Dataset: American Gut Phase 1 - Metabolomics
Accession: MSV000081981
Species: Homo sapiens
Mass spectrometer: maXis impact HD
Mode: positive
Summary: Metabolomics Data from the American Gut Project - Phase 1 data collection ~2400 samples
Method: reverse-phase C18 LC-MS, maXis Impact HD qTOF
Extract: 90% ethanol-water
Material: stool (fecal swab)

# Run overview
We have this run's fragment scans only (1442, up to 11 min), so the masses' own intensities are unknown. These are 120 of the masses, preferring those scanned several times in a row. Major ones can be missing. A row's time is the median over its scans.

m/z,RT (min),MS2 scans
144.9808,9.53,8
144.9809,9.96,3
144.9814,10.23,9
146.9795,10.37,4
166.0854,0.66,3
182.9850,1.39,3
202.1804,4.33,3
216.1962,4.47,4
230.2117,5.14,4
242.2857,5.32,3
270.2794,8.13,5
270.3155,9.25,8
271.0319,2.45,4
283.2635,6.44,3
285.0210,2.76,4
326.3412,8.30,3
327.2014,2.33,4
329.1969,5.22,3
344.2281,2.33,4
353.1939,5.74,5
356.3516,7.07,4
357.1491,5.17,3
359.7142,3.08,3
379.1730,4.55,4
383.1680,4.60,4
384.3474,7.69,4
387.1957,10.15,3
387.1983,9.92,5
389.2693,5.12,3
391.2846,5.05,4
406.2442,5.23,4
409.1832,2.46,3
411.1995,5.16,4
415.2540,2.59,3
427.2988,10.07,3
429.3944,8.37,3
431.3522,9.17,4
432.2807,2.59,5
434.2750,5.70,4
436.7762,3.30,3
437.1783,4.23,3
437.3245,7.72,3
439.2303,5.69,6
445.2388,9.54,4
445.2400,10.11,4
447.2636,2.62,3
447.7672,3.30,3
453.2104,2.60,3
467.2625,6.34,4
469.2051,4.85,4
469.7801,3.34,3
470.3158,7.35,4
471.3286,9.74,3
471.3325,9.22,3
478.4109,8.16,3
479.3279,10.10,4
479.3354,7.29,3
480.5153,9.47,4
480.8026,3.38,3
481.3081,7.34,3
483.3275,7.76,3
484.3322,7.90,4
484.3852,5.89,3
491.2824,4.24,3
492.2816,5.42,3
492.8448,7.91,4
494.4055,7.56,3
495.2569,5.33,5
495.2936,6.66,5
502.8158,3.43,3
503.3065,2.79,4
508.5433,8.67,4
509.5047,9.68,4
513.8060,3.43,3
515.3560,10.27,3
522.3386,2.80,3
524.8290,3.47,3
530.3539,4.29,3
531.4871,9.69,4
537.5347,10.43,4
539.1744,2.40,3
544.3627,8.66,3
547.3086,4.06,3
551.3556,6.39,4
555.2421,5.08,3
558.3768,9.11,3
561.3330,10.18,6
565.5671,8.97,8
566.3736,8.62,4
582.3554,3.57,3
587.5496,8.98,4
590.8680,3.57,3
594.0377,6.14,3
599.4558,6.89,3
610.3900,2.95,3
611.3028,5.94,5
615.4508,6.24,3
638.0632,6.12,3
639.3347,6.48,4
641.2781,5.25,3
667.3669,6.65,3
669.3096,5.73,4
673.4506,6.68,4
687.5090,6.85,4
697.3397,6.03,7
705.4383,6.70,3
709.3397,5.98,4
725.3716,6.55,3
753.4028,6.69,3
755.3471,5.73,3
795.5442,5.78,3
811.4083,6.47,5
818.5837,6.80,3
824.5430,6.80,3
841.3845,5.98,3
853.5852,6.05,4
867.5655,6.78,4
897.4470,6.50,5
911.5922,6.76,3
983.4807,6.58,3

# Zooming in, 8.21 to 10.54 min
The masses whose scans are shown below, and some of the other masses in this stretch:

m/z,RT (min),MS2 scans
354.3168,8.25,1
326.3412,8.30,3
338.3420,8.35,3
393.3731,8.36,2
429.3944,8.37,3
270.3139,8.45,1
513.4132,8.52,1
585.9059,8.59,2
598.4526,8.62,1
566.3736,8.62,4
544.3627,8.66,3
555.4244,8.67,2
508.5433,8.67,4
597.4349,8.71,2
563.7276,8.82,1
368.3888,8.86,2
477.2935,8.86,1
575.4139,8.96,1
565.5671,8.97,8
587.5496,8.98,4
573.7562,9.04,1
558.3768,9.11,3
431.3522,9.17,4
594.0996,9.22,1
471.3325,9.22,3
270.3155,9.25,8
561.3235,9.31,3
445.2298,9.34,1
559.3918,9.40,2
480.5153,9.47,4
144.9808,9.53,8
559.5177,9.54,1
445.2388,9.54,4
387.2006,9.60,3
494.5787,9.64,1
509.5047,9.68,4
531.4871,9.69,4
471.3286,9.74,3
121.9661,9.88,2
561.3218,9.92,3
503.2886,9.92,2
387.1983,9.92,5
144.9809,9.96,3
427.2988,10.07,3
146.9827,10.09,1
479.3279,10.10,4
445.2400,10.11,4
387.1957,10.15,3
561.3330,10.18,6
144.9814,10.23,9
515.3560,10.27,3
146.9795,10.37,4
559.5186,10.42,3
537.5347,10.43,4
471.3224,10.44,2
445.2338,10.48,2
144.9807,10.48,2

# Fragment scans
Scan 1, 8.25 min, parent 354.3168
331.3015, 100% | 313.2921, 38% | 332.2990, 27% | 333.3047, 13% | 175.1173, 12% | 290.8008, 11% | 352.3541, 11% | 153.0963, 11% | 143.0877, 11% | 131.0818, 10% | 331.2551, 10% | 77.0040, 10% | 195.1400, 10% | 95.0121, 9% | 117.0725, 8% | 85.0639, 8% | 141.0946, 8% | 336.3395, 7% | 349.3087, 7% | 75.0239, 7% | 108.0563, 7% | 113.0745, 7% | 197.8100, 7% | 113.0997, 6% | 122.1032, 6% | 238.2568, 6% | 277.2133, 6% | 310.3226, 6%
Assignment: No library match. Formula: undetermined. By mass alone: 95.0121 C5H3O2+.

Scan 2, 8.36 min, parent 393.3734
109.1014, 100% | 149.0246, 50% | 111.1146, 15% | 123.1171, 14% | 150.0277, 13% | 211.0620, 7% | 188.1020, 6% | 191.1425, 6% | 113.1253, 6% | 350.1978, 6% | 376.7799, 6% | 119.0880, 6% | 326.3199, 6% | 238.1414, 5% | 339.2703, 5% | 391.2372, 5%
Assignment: Best ion formula, uncertain: C26H49O2+. This scan alone may not settle the call.

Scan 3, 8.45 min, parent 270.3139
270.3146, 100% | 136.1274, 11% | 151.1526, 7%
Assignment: Best ion formula, uncertain: C18H40N+. This scan alone may not settle the call.

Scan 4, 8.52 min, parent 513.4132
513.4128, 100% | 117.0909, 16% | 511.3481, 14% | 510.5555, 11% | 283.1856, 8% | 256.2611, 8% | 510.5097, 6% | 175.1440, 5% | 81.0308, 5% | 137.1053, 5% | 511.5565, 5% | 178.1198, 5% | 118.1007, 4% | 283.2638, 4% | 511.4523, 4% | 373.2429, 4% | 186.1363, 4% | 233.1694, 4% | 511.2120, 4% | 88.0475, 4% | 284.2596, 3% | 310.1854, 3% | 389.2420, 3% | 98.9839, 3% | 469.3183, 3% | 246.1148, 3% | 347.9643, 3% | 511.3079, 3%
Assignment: Ion formula C28H58NaO6+; adduct and structure open. Another ion of the same compound would help confirm this.

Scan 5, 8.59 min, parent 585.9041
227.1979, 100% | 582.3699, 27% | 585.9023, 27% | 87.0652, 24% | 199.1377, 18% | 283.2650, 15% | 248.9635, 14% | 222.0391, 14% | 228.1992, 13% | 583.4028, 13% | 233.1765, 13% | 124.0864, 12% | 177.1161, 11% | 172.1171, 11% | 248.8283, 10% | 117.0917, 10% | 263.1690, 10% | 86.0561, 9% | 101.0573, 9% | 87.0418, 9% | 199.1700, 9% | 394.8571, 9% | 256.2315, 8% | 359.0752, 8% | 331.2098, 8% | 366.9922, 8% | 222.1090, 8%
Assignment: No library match. Formula: undetermined. By mass alone: 124.0864 C6H10N3+, 117.0917 C6H13O2+.

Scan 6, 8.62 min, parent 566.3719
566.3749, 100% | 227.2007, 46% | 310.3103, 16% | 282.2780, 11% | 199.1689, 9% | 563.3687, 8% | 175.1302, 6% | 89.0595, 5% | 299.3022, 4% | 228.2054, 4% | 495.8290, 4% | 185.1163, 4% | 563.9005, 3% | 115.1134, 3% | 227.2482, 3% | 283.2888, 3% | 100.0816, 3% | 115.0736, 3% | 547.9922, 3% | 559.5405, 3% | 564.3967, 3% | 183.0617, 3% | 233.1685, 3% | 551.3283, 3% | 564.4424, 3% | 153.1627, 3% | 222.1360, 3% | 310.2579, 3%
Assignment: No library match. Formula: undetermined. By mass alone: 153.1627 C11H21+, 89.0595 C4H9O2+.

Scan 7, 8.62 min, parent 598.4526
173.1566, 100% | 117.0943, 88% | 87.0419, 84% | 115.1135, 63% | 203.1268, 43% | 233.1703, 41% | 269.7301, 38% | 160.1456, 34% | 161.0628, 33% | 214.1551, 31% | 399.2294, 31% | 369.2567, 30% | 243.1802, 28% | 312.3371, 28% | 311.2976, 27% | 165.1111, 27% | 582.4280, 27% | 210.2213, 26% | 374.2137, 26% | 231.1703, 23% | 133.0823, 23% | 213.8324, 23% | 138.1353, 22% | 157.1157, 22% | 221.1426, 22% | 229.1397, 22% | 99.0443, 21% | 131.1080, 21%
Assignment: Best ion formula, uncertain: C30H64NO10+. This scan alone may not settle the call. Much of the strong signal is not assigned to this ion.

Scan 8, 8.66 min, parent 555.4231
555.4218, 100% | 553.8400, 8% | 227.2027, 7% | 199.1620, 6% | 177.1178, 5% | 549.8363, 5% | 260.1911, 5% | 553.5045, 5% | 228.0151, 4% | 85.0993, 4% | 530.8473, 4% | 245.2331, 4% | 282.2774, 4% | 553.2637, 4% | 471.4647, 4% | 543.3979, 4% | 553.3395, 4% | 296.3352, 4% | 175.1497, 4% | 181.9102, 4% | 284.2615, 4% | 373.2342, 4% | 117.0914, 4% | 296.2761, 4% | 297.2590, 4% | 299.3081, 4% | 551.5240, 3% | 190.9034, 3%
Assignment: Best ion formula, uncertain: C30H60NaO7+. This scan alone may not settle the call.

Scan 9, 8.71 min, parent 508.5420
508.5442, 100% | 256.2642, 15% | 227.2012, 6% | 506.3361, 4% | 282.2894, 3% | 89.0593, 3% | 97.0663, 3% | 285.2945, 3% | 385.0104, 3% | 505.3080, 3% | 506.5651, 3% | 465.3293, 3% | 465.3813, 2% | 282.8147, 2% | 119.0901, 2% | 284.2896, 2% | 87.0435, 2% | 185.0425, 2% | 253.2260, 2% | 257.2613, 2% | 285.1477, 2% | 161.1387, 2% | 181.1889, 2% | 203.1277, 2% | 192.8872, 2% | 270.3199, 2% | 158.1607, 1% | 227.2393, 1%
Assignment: Best ion formula, uncertain: C34H70NO+. This scan alone may not settle the call.

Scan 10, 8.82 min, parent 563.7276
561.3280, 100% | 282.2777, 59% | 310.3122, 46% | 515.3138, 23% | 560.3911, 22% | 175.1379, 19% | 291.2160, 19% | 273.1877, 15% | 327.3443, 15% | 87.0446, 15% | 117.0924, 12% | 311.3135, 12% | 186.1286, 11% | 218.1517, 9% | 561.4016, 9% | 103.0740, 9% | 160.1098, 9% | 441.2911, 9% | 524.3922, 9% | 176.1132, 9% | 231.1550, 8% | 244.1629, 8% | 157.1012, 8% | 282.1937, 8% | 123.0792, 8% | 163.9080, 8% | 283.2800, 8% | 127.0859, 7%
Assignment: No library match. Formula: undetermined. By mass alone: 157.1012 C12H13+, 87.0446 C4H7O2+.

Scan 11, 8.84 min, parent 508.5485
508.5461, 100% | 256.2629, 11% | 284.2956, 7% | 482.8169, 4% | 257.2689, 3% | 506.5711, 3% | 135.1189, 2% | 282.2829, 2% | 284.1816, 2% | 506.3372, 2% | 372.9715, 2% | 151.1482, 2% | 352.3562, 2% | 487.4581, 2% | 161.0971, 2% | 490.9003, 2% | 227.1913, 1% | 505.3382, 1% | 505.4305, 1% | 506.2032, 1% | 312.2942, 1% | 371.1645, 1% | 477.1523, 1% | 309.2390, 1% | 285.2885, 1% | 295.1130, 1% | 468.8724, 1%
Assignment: Best ion formula, uncertain: C34H70NO+. This scan alone may not settle the call.

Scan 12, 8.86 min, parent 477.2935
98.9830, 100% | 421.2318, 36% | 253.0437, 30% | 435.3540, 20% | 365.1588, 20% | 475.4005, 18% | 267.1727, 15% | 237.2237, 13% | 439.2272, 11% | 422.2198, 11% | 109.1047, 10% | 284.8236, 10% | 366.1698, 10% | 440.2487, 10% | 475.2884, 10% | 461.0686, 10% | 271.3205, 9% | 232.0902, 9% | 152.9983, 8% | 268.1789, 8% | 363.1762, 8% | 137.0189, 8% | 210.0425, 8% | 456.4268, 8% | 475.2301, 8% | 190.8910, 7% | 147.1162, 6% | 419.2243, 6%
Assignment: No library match. Formula: undetermined. Losses from the precursor: C4H8 to 421.2318. By mass alone: 147.1162 C11H15+.

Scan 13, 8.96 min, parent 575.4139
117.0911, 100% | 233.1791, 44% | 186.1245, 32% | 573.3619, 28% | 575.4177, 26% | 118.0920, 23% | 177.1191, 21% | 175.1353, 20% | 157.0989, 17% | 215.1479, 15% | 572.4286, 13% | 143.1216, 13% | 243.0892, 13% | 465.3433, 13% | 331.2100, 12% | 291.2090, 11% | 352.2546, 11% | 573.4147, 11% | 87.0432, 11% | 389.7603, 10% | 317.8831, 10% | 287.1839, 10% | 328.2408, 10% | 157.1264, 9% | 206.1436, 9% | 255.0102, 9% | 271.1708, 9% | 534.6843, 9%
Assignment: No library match. Formula: undetermined. By mass alone: 117.0911 C6H13O2+, 87.0432 C4H7O2+.

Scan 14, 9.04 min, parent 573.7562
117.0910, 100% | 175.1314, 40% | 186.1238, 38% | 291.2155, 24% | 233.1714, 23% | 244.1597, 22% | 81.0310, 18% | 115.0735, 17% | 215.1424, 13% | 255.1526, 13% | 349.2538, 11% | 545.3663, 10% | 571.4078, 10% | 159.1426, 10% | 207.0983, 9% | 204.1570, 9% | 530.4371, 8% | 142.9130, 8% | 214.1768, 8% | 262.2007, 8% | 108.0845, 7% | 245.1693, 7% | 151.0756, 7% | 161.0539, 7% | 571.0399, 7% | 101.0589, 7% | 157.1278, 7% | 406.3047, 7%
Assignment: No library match. Formula: undetermined. By mass alone: 117.0910 C6H13O2+.

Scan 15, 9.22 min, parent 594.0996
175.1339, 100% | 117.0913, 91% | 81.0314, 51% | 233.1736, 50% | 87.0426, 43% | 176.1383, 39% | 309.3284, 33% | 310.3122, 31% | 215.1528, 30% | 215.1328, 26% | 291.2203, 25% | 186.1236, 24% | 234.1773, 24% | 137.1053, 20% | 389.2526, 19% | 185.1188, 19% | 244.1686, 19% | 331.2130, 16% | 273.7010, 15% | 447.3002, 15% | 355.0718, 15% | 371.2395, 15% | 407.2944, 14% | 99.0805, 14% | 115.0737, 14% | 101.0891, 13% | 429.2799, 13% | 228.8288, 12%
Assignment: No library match. Formula: undetermined. By mass alone: 117.0913 C6H13O2+, 99.0805 C6H11O+.

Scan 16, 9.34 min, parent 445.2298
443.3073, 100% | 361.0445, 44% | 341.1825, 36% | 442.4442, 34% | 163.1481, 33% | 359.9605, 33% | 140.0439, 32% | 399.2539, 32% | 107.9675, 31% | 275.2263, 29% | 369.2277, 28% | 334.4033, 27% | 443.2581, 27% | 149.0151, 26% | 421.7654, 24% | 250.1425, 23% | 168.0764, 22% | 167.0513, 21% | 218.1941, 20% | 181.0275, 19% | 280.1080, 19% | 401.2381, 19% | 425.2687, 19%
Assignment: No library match. Formula: undetermined. Losses from the precursor: CO2 to 401.2381. By mass alone: 163.1481 C12H19+.

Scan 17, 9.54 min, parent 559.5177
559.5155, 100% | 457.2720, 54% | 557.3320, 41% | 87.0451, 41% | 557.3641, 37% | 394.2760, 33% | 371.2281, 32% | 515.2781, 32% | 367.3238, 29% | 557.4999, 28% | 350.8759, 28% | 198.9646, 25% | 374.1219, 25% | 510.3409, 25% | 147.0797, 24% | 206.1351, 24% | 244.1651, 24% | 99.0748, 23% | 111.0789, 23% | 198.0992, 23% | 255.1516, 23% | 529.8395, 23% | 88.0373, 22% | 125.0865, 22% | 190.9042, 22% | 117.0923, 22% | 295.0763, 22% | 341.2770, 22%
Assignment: Best ion formula, uncertain: C34H68N2NaO2+. Another ion of the same compound would help confirm this.

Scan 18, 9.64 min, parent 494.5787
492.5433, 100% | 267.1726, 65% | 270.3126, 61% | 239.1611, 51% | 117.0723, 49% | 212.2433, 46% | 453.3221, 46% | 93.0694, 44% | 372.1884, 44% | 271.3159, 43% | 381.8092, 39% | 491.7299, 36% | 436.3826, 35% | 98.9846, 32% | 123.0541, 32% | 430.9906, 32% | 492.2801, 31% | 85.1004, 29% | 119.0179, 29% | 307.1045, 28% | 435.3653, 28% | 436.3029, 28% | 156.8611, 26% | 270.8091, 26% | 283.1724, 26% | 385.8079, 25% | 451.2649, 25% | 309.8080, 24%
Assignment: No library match. Formula: undetermined. By mass alone: 93.0694 C7H9+, 85.1004 C6H13+.

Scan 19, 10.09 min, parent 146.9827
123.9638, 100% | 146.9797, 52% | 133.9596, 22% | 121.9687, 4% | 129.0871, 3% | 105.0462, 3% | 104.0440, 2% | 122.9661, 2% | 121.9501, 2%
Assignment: Likely inorganic or metal-containing ion.

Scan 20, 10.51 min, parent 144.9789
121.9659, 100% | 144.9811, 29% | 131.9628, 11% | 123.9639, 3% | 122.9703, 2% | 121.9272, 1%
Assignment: Likely inorganic or metal-containing ion.

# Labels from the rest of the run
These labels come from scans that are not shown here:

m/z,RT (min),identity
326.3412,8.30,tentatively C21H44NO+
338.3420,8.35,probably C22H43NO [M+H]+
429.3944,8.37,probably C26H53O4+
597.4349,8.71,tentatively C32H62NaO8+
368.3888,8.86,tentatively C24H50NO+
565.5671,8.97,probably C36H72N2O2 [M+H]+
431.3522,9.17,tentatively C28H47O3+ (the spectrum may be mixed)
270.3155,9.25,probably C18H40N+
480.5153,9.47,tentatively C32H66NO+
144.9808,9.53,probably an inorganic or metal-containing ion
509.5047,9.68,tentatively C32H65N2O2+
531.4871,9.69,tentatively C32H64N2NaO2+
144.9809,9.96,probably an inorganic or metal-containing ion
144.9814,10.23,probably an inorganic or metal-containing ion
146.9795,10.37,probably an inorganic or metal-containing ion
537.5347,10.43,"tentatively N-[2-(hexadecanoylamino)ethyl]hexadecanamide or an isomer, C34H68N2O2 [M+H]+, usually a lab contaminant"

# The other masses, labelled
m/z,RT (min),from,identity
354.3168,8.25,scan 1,unknown
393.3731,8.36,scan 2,tentatively C26H49O2+
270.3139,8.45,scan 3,tentatively C18H40N+
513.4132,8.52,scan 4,probably C28H58NaO6+
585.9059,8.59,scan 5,unknown
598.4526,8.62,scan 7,tentatively C30H64NO10+ (the spectrum may be mixed)
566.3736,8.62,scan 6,unknown
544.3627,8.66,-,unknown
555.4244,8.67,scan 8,tentatively C30H60NaO7+
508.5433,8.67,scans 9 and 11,tentatively C34H70NO+
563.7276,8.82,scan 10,unknown
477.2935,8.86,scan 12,unknown
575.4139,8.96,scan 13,unknown
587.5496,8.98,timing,probably [M+Na]+ of the molecule that gives 565.5671 (C36H72N2O2)
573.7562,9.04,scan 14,unknown
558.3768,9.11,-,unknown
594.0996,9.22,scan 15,unknown
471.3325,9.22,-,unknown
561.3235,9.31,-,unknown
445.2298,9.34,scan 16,unknown
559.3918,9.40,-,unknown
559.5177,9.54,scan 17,tentatively C34H68N2NaO2+
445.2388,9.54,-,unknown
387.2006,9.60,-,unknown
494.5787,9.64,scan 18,unknown
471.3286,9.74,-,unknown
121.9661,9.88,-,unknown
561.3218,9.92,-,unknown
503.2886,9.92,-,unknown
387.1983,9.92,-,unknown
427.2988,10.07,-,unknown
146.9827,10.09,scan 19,probably an inorganic or metal-containing ion
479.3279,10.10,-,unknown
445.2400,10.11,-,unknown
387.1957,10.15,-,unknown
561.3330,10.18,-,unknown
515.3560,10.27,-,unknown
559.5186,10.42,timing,"probably [M+Na]+ of the molecule that gives 537.5347 (tentatively N-[2-(hexadecanoylamino)ethyl]hexadecanamide or an isomer), usually a lab contaminant"
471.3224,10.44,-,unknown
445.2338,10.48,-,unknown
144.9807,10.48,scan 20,probably an inorganic or metal-containing ion

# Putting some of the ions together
- At 8.97 min, 2 masses probably come from one molecule, C36H72N2O2: 565.5671 [M+H]+ and 587.5496 [M+Na]+.
- At 10.43 min, 2 masses probably come from one molecule, tentatively N-[2-(hexadecanoylamino)ethyl]hexadecanamide or an isomer (C34H68N2O2), usually a lab contaminant: 537.5347 [M+H]+ and 559.5186 [M+Na]+.